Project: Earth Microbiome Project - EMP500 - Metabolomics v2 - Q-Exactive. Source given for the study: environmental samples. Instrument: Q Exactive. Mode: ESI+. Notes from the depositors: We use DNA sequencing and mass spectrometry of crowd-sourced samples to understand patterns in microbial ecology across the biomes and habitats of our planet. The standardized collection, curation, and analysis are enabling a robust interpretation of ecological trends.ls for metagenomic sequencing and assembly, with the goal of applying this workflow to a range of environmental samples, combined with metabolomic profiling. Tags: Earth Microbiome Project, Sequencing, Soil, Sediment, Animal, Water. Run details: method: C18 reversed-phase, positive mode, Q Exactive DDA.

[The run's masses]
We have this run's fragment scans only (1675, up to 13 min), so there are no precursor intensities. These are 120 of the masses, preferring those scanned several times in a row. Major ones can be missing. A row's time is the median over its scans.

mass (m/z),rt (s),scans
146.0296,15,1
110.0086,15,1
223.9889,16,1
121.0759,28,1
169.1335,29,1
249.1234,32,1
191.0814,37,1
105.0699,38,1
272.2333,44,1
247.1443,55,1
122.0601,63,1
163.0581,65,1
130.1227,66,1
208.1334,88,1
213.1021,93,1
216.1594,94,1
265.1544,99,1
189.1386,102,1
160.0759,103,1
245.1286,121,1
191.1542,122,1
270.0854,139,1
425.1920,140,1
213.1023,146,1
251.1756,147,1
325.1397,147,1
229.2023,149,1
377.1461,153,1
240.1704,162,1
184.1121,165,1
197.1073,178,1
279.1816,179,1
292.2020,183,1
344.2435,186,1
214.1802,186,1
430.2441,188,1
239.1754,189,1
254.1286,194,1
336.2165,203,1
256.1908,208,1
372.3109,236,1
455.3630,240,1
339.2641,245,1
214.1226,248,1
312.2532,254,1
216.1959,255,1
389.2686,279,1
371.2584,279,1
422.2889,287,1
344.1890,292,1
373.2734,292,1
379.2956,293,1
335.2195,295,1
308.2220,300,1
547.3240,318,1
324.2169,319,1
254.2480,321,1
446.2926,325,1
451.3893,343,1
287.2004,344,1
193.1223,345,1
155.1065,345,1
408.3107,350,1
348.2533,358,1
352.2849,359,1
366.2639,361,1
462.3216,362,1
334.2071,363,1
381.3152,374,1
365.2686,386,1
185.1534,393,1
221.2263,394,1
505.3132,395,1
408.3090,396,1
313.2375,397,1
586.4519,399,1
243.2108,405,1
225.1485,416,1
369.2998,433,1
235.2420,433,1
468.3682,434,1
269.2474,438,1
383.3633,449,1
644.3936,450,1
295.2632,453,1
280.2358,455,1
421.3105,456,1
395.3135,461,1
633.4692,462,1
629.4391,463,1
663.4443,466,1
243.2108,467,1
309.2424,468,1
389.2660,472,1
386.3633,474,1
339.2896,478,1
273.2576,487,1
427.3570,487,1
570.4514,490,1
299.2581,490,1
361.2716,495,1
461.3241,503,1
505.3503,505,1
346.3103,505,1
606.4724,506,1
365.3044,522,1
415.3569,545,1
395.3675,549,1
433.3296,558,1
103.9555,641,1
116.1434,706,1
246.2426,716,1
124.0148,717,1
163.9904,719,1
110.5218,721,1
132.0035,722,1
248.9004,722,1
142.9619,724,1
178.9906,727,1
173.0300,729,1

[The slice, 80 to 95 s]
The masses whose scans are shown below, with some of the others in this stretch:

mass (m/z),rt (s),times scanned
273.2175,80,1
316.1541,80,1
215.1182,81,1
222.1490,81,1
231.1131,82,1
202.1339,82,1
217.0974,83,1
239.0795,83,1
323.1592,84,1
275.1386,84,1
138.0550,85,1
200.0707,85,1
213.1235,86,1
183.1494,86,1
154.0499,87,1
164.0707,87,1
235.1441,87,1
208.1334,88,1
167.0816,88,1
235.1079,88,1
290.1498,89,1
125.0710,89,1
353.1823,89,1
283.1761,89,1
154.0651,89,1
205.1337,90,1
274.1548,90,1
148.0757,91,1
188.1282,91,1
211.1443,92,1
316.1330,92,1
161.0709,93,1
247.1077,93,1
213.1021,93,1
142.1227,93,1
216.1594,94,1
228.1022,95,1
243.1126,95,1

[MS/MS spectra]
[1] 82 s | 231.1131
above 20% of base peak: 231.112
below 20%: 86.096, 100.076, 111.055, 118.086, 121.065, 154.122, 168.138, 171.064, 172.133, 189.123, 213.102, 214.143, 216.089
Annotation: Best ion formula, uncertain: C13H15N2O2+.
Annotated peaks: 100.076 = C5H10NO+; 111.055 = C5H7N2O+; 121.065 = C8H9O+; 213.102 = C13H13N2O+ (loss of H2O); 216.089 = C12H12N2O2+•; 231.112 = precursor

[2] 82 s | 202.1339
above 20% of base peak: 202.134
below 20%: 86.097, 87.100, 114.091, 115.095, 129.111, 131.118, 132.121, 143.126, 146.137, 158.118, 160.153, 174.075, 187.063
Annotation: Best ion formula, uncertain: C12H16N3+. Another ion of the same compound would help confirm this.

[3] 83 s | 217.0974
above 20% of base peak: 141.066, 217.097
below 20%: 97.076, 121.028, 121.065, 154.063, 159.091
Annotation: C12H13N2O2+; most likely C12H12N2O2 as [M+H]+. No structure assigned.
Annotated peaks: 97.076 = C5H9N2+; 121.028 = C7H5O2+ (loss of C5H8N2); 141.066 = C6H9N2O2+ (loss of C6H4); 217.097 = precursor

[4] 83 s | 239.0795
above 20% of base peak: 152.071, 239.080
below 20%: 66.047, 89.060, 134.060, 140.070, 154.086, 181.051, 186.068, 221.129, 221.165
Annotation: Comes out with scan 3, and together they fit one molecule, C12H12N2O2, as [M+H]+ there and [M+Na]+ here. The ion is then C12H12N2NaO2+.
Annotated peaks: 134.060 = C8H8NO+; 140.070 = C7H10NO2+ (loss of C5H2NNa); 152.071 = C8H10NO2+ (loss of C4H2NNa); 239.080 = precursor

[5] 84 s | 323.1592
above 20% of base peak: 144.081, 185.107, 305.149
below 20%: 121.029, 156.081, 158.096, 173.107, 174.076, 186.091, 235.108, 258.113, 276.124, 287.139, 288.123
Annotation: C16H23N2O5+; most likely C16H22N2O5 as [M+H]+. No structure assigned.
Annotated peaks: 121.029 = C7H5O2+; 144.081 = C10H10N+; 156.081 = C11H10N+; 174.076 = C7H12NO4+; 185.107 = C12H13N2+; 276.124 = C15H18NO4+ (loss of CH5NO); 288.123 = C16H18NO4+ (loss of H2O + NH3); 305.149 = C16H21N2O4+ (loss of H2O)
Structure candidates for C16H22N2O5 [M+H]+, most likely first: OCC1OC(O)C(NCCc2c[nH]c3ccccc23)C(O)C1O (in silico) 7%; NCCc1cn(C2OC(CO)C(O)C(O)C2O)c2ccccc12 6%; OCC1OC(NCCc2c[nH]c3ccccc23)C(O)C(O)C1O (in silico) 3%; other 84%

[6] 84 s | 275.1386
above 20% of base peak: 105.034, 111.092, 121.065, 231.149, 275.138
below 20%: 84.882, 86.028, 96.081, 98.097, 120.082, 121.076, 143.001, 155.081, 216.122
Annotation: Best ion formula, uncertain: C15H19N2O3+. Another ion of the same compound would help confirm this.
Annotated peaks: 96.081 = C6H10N+; 98.097 = C6H12N+; 105.034 = C7H5O+; 111.092 = C6H11N2+; 120.082 = C8H10N+; 121.065 = C8H9O+; 121.076 = C7H9N2+; 155.081 = C7H11N2O2+; 231.149 = C14H19N2O+ (loss of CO2); 275.138 = precursor

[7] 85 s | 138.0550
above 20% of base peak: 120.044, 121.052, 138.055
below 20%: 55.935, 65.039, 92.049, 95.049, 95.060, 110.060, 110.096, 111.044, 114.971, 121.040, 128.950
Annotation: Ion formula C7H8NO2+; adduct and structure open.
Annotated peaks: 65.039 = C5H5+ (loss of C2H3NO2); 92.049 = C6H6N+ (loss of CH2O2); 95.049 = C6H7O+ (loss of HNCO); 110.060 = C6H8NO+ (loss of CO); 111.044 = C6H7O2+ (loss of HCN); 120.044 = C7H6NO+ (loss of H2O); 121.052 = C7H7NO+•; 138.055 = precursor

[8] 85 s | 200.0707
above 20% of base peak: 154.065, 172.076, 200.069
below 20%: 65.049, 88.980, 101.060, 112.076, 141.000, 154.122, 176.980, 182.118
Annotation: Ion formula C12H10NO2+; adduct and structure open.
Annotated peaks: 154.065 = C11H8N+ (loss of CH2O2); 172.076 = C11H10NO+ (loss of CO); 200.069 = precursor

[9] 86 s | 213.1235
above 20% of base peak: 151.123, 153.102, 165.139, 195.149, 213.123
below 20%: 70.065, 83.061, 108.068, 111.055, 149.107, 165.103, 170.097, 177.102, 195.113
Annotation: Ion formula C10H17N2O3+; adduct and structure open. A better scan would help confirm this.

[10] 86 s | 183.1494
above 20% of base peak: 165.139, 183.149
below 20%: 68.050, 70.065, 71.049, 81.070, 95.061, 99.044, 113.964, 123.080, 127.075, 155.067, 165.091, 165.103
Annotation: C10H19N2O+; most likely C10H18N2O as [M+H]+. No structure assigned.
Annotated peaks: 70.065 = C4H8N+; 123.080 = C8H11O+ (loss of C2H8N2); 165.139 = C10H17N2+ (loss of H2O); 183.149 = precursor

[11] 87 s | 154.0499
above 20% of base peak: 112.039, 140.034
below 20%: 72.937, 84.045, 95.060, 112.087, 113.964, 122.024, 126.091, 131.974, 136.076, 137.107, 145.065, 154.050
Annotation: C7H8NO3+; most likely C7H7NO3 as [M+H]+. No structure assigned.
Annotated peaks: 112.039 = C5H6NO2+ (loss of C2H2O); 140.034 = C6H6NO3+ (loss of CH2); 154.050 = precursor

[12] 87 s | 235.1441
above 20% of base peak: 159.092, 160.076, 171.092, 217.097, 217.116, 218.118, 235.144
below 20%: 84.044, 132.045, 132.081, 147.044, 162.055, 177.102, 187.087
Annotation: C13H19N2O2+; most likely C13H18N2O2 as [M+H]+. No structure assigned.
Annotated peaks: 84.044 = C4H6NO+; 132.045 = C8H6NO+; 132.081 = C9H10N+; 147.044 = C9H7O2+ (loss of C4H12N2); 159.092 = C10H11N2+ (loss of C3H8O2); 160.076 = C10H10NO+ (loss of C3H9NO); 162.055 = C9H8NO2+ (loss of C4H11N); 171.092 = C11H11N2+; 177.102 = C10H13N2O+ (loss of C3H6O); 187.087 = C11H11N2O+; 218.118 = C13H16NO2+ (loss of NH3); 235.144 = precursor
Structure candidates for C13H18N2O2 [M+H]+, most likely first: CC(O)CNCCc1c[nH]c2ccc(O)cc12 15%; CC(CO)NCCc1c[nH]c2ccc(O)cc12 7%; Coumaroyl putrescin, NCCCCNC(=O)C=Cc1ccc(O)cc1 6%; other 72%

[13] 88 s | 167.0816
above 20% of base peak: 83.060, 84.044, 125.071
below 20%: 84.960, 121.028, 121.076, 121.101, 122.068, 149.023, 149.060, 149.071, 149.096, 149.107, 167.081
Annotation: Ion formula C8H11N2O2+; adduct and structure open.
Annotated peaks: 83.060 = C4H7N2+ (loss of C4H4O2); 84.044 = C4H6NO+ (loss of C4H5NO); 121.028 = C7H5O2+ (loss of CH6N2); 121.076 = C7H9N2+ (loss of CH2O2); 125.071 = C6H9N2O+ (loss of C2H2O); 167.081 = precursor
Structure candidates for C8H10N2O2 [M+H]+, most likely first: N-(5-acetyl-1H-pyrrol-3-yl)acetamide, CC(=O)Nc1c[nH]c(C(C)=O)c1 8%; 1-(4-acetylpyrazin-1-yl)ethanone, CC(=O)N1C=CN(C(C)=O)C=C1 7%; other 85%

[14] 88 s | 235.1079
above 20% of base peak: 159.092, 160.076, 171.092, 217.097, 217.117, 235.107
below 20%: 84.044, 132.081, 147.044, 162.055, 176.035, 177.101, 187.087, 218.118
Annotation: C12H15N2O3+; most likely C12H14N2O3 as [M+H]+. No structure assigned. Likely class: Indoles and derivatives.
Annotated peaks: 84.044 = C4H6NO+; 132.081 = C9H10N+; 147.044 = C9H7O2+ (loss of C3H8N2O); 159.092 = C10H11N2+ (loss of C2H4O3); 160.076 = C10H10NO+ (loss of C2H5NO2); 162.055 = C9H8NO2+ (loss of C3H7NO); 171.092 = C11H11N2+ (loss of CH2O2 + H2O); 176.035 = C9H6NO3+ (loss of C3H9N); 177.101 = C10H13N2O+ (loss of C2H2O2); 187.087 = C11H11N2O+ (loss of CH4O2); 217.097 = C12H13N2O2+ (loss of H2O); 235.107 = precursor
Structure candidates for C12H14N2O3 [M+H]+, most likely first: O=C(CO)NCCc1c[nH]c2ccc(O)cc12 (in silico) 19%; other 81%

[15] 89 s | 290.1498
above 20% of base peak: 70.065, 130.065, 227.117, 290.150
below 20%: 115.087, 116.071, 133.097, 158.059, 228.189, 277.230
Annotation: C15H20N3O3+; most likely C15H19N3O3 as [M+H]+. No structure assigned. Likely class: Carboxylic acids and derivatives.
Annotated peaks: 70.065 = C4H8N+; 115.087 = C5H11N2O+; 116.071 = C5H10NO2+; 130.065 = C9H8N+; 133.097 = C5H13N2O2+; 158.059 = C10H8NO+; 227.117 = C14H15N2O+ (loss of CH5NO2); 290.150 = precursor
Structure candidates for C15H19N3O3 [M+H]+, most likely first: 2-amino-5-[[2-(1H-indol-3-yl)acetyl]amino]pentanoic acid, NC(CCCNC(=O)Cc1c[nH]c2ccccc12)C(=O)O (in silico) 20%; other 80%

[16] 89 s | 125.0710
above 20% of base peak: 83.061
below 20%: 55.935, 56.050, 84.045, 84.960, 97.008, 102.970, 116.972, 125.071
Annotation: C6H9N2O+; most likely C6H8N2O as [M+H]+. No structure assigned.
Annotated peaks: 83.061 = C4H7N2+ (loss of C2H2O); 84.045 = C4H6NO+ (loss of C2H3N); 125.071 = precursor

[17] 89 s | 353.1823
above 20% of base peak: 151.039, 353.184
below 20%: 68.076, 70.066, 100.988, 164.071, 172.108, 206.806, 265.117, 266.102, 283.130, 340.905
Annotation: Best ion formula, uncertain: C16H25N4O5+.
Annotated peaks: 70.066 = C4H8N+; 100.988 = C3HO4+; 151.039 = C8H7O3+; 164.071 = C9H10NO2+; 172.108 = C7H14N3O2+; 266.102 = C13H16NO5+ (loss of C3H9N3); 353.184 = precursor

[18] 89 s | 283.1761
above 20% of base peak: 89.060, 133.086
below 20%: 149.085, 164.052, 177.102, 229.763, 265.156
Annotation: [M+H]+ of C12H26O7, probably Hexaethylene glycol, OCCOCCOCCOCCOCCOCCO. Likely class: Organooxygen compounds.
Annotated peaks: 89.060 = C4H9O2+ from *CCOCCO; 133.086 = C6H13O3+ from *CCOCCOCCO
Structure candidates for C12H26O7 [M+H]+, most likely first: Hexaethylene glycol, OCCOCCOCCOCCOCCOCCO 82%; other 18%

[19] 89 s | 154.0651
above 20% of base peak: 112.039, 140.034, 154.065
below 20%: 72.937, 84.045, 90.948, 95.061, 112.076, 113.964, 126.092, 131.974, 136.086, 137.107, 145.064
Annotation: No confident formula. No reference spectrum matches.

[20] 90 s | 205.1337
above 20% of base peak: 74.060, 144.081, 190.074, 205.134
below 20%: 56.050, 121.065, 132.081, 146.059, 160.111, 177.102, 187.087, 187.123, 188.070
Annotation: C12H17N2O+; most likely C12H16N2O as [M+H]+. No structure assigned. Likely class: Indoles and derivatives.
Annotated peaks: 74.060 = C3H8NO+; 121.065 = C8H9O+ (loss of C4H8N2); 132.081 = C9H10N+ (loss of C3H7NO); 144.081 = C10H10N+ (loss of C2H7NO); 160.111 = C11H14N+ (loss of CH3NO); 177.102 = C10H13N2O+ (loss of C2H4); 187.123 = C12H15N2+ (loss of H2O); 205.134 = precursor
Structure candidates for C12H16N2O [M+H]+, most likely first: 1-[2-(1H-indol-3-yl)ethylamino]ethanol, CC(O)NCCc1c[nH]c2ccccc12 38%; 2-[2-(1H-indol-3-yl)ethylamino]ethanol, OCCNCCc1c[nH]c2ccccc12 16%; other 46%

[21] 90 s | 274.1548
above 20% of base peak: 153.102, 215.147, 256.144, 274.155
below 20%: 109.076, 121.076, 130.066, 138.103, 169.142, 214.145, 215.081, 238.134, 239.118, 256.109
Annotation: Neutral losses: H2O to 256.144, H2O + NH3 to 239.118, 2 H2O to 238.134, C3H9N to 215.081. Low-mass fragments fit 153.102 C8H13N2O+, 138.103 C7H12N3+, 130.066 C9H8N+, 121.076 C7H9N2+, 109.076 C6H9N2+. Possible markers: 130.066 (indole methylene). No confident formula. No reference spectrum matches.

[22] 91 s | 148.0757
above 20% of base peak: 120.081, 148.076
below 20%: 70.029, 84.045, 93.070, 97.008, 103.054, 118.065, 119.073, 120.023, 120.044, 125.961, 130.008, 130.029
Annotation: Ion formula C9H10NO+; adduct and structure open.
Annotated peaks: 70.029 = C3H4NO+ (loss of C6H6); 84.045 = C4H6NO+ (loss of C5H4); 93.070 = C7H9+ (loss of C2HNO); 103.054 = C8H7+ (loss of CH3NO); 118.065 = C8H8N+ (loss of CH2O); 120.044 = C7H6NO+ (loss of C2H4); 120.081 = C8H10N+ (loss of CO); 148.076 = precursor

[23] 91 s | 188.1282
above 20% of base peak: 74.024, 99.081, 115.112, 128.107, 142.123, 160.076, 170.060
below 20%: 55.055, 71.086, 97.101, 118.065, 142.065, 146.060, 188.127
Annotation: [M+H]+ of C9H17NO3; best candidate, uncertain: 2-amino-4-oxononanoic acid, CCCCCC(=O)CC(N)C(=O)O.
Annotated peaks: 55.055 = C4H7+; 71.086 = C5H11+; 74.024 = C2H4NO2+; 97.101 = C7H13+ (loss of C2H5NO3); 99.081 = C6H11O+ (loss of C3H7NO2); 115.112 = C7H15O+ (loss of C2H3NO2); 118.065 = C8H8N+; 128.107 = C7H14NO+ (loss of C2H4O2); 142.123 = C8H16NO+ (loss of CH2O2); 188.127 = precursor
Structure candidates for C9H17NO3 [M+H]+, most likely first: 2-amino-4-oxononanoic acid, CCCCCC(=O)CC(N)C(=O)O 54%; other 46%

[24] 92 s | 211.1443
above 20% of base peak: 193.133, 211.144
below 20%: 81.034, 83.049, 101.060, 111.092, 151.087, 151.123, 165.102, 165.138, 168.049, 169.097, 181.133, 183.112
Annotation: Ion formula C11H19N2O2+; adduct and structure open.
Annotated peaks: 111.092 = C6H11N2+; 151.123 = C9H15N2+ (loss of C2H4O2); 165.138 = C10H17N2+ (loss of CH2O2); 181.133 = C10H17N2O+ (loss of CH2O); 183.112 = C9H15N2O2+ (loss of C2H4); 193.133 = C11H17N2O+ (loss of H2O); 211.144 = precursor

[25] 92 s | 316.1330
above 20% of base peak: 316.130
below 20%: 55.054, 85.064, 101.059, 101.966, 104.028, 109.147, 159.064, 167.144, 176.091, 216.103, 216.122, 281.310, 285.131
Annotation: Low-mass fragments fit 85.064 C5H9O+, 55.054 C4H7+. No confident formula. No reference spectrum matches.

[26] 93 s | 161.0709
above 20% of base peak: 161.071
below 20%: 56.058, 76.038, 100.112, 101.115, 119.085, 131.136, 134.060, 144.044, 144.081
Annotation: Best ion formula, uncertain: C9H9N2O+. A better scan would help confirm this.

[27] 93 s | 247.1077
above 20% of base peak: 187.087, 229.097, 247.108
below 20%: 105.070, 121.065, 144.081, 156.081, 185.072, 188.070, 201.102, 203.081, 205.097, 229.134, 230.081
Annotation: C13H15N2O3+; most likely C13H14N2O3 as [M+H]+. No structure assigned.
Annotated peaks: 105.070 = C8H9+; 121.065 = C8H9O+; 144.081 = C10H10N+; 156.081 = C11H10N+ (loss of C2H5NO3); 185.072 = C11H9N2O+ (loss of C2H6O2); 187.087 = C11H11N2O+ (loss of C2H4O2); 188.070 = C11H10NO2+ (loss of C2H5NO); 201.102 = C12H13N2O+ (loss of CH2O2); 203.081 = C11H11N2O2+ (loss of C2H4O); 205.097 = C11H13N2O2+ (loss of C2H2O); 229.097 = C13H13N2O2+ (loss of H2O); 230.081 = C13H12NO3+ (loss of NH3); 247.108 = precursor
Structure candidates for C13H14N2O3 [M+H]+, most likely first: CC(=O)C(=O)NCCc1c[nH]c2ccc(O)cc12 (in silico) 17%; N-Acetyltryptophan, CC(=O)NC(Cc1c[nH]c2ccccc12)C(=O)O 6%; other 77%

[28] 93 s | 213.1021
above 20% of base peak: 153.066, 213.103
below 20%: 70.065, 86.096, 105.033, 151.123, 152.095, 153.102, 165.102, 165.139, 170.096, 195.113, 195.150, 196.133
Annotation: Best ion formula, uncertain: C13H13N2O+. Another ion of the same compound would help confirm this.

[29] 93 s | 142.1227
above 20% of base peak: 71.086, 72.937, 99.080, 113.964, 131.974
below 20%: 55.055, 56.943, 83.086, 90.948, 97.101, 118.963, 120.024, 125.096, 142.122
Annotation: Best ion formula, uncertain: C8H16NO+. Possibly formed in the source.
Annotated peaks: 55.055 = C4H7+ (loss of C4H9NO); 71.086 = C5H11+ (loss of C3H5NO); 83.086 = C6H11+ (loss of C2H5NO); 97.101 = C7H13+ (loss of CH3NO); 99.080 = C6H11O+ (loss of C2H5N); 125.096 = C8H13O+ (loss of NH3); 142.122 = precursor

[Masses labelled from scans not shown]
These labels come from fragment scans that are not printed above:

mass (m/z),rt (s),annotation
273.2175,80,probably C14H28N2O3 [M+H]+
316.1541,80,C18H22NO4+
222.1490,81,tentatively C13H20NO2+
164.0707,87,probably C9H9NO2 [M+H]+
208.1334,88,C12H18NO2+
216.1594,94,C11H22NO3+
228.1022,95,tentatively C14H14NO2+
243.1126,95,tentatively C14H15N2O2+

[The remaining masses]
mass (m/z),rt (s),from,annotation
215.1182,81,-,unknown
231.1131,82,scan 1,tentatively C13H15N2O2+
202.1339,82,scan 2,tentatively C12H16N3+
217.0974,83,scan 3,probably C12H12N2O2 [M+H]+
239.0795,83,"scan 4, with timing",probably [M+Na]+ of the molecule that gives 217.0974 (C12H12N2O2)
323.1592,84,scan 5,probably C16H22N2O5 [M+H]+
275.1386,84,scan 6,tentatively C15H19N2O3+
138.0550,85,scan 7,C7H8NO2+
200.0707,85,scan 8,C12H10NO2+
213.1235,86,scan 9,probably C10H17N2O3+
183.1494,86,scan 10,probably C10H18N2O [M+H]+
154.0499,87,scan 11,probably C7H7NO3 [M+H]+
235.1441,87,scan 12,probably C13H18N2O2 [M+H]+
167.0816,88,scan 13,C8H11N2O2+
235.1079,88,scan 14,probably C12H14N2O3 [M+H]+
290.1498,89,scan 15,probably C15H19N3O3 [M+H]+
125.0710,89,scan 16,probably C6H8N2O [M+H]+
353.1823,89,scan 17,tentatively C16H25N4O5+
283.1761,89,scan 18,"likely Hexaethylene glycol, C12H26O7 [M+H]+, usually a lab contaminant"
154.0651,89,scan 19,unknown
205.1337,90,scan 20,probably C12H16N2O [M+H]+
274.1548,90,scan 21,unknown
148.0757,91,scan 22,C9H10NO+
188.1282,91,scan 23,"tentatively 2-amino-4-oxononanoic acid, C9H17NO3 [M+H]+"
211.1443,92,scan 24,C11H19N2O2+
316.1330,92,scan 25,unknown
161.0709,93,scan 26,tentatively C9H9N2O+
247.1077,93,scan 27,probably C13H14N2O3 [M+H]+
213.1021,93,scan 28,tentatively C13H13N2O+
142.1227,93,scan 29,tentatively C8H16NO+

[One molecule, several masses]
- At 83 s, 2 masses probably come from one molecule, C12H12N2O2: 217.0974 [M+H]+ and 239.0795 [M+Na]+.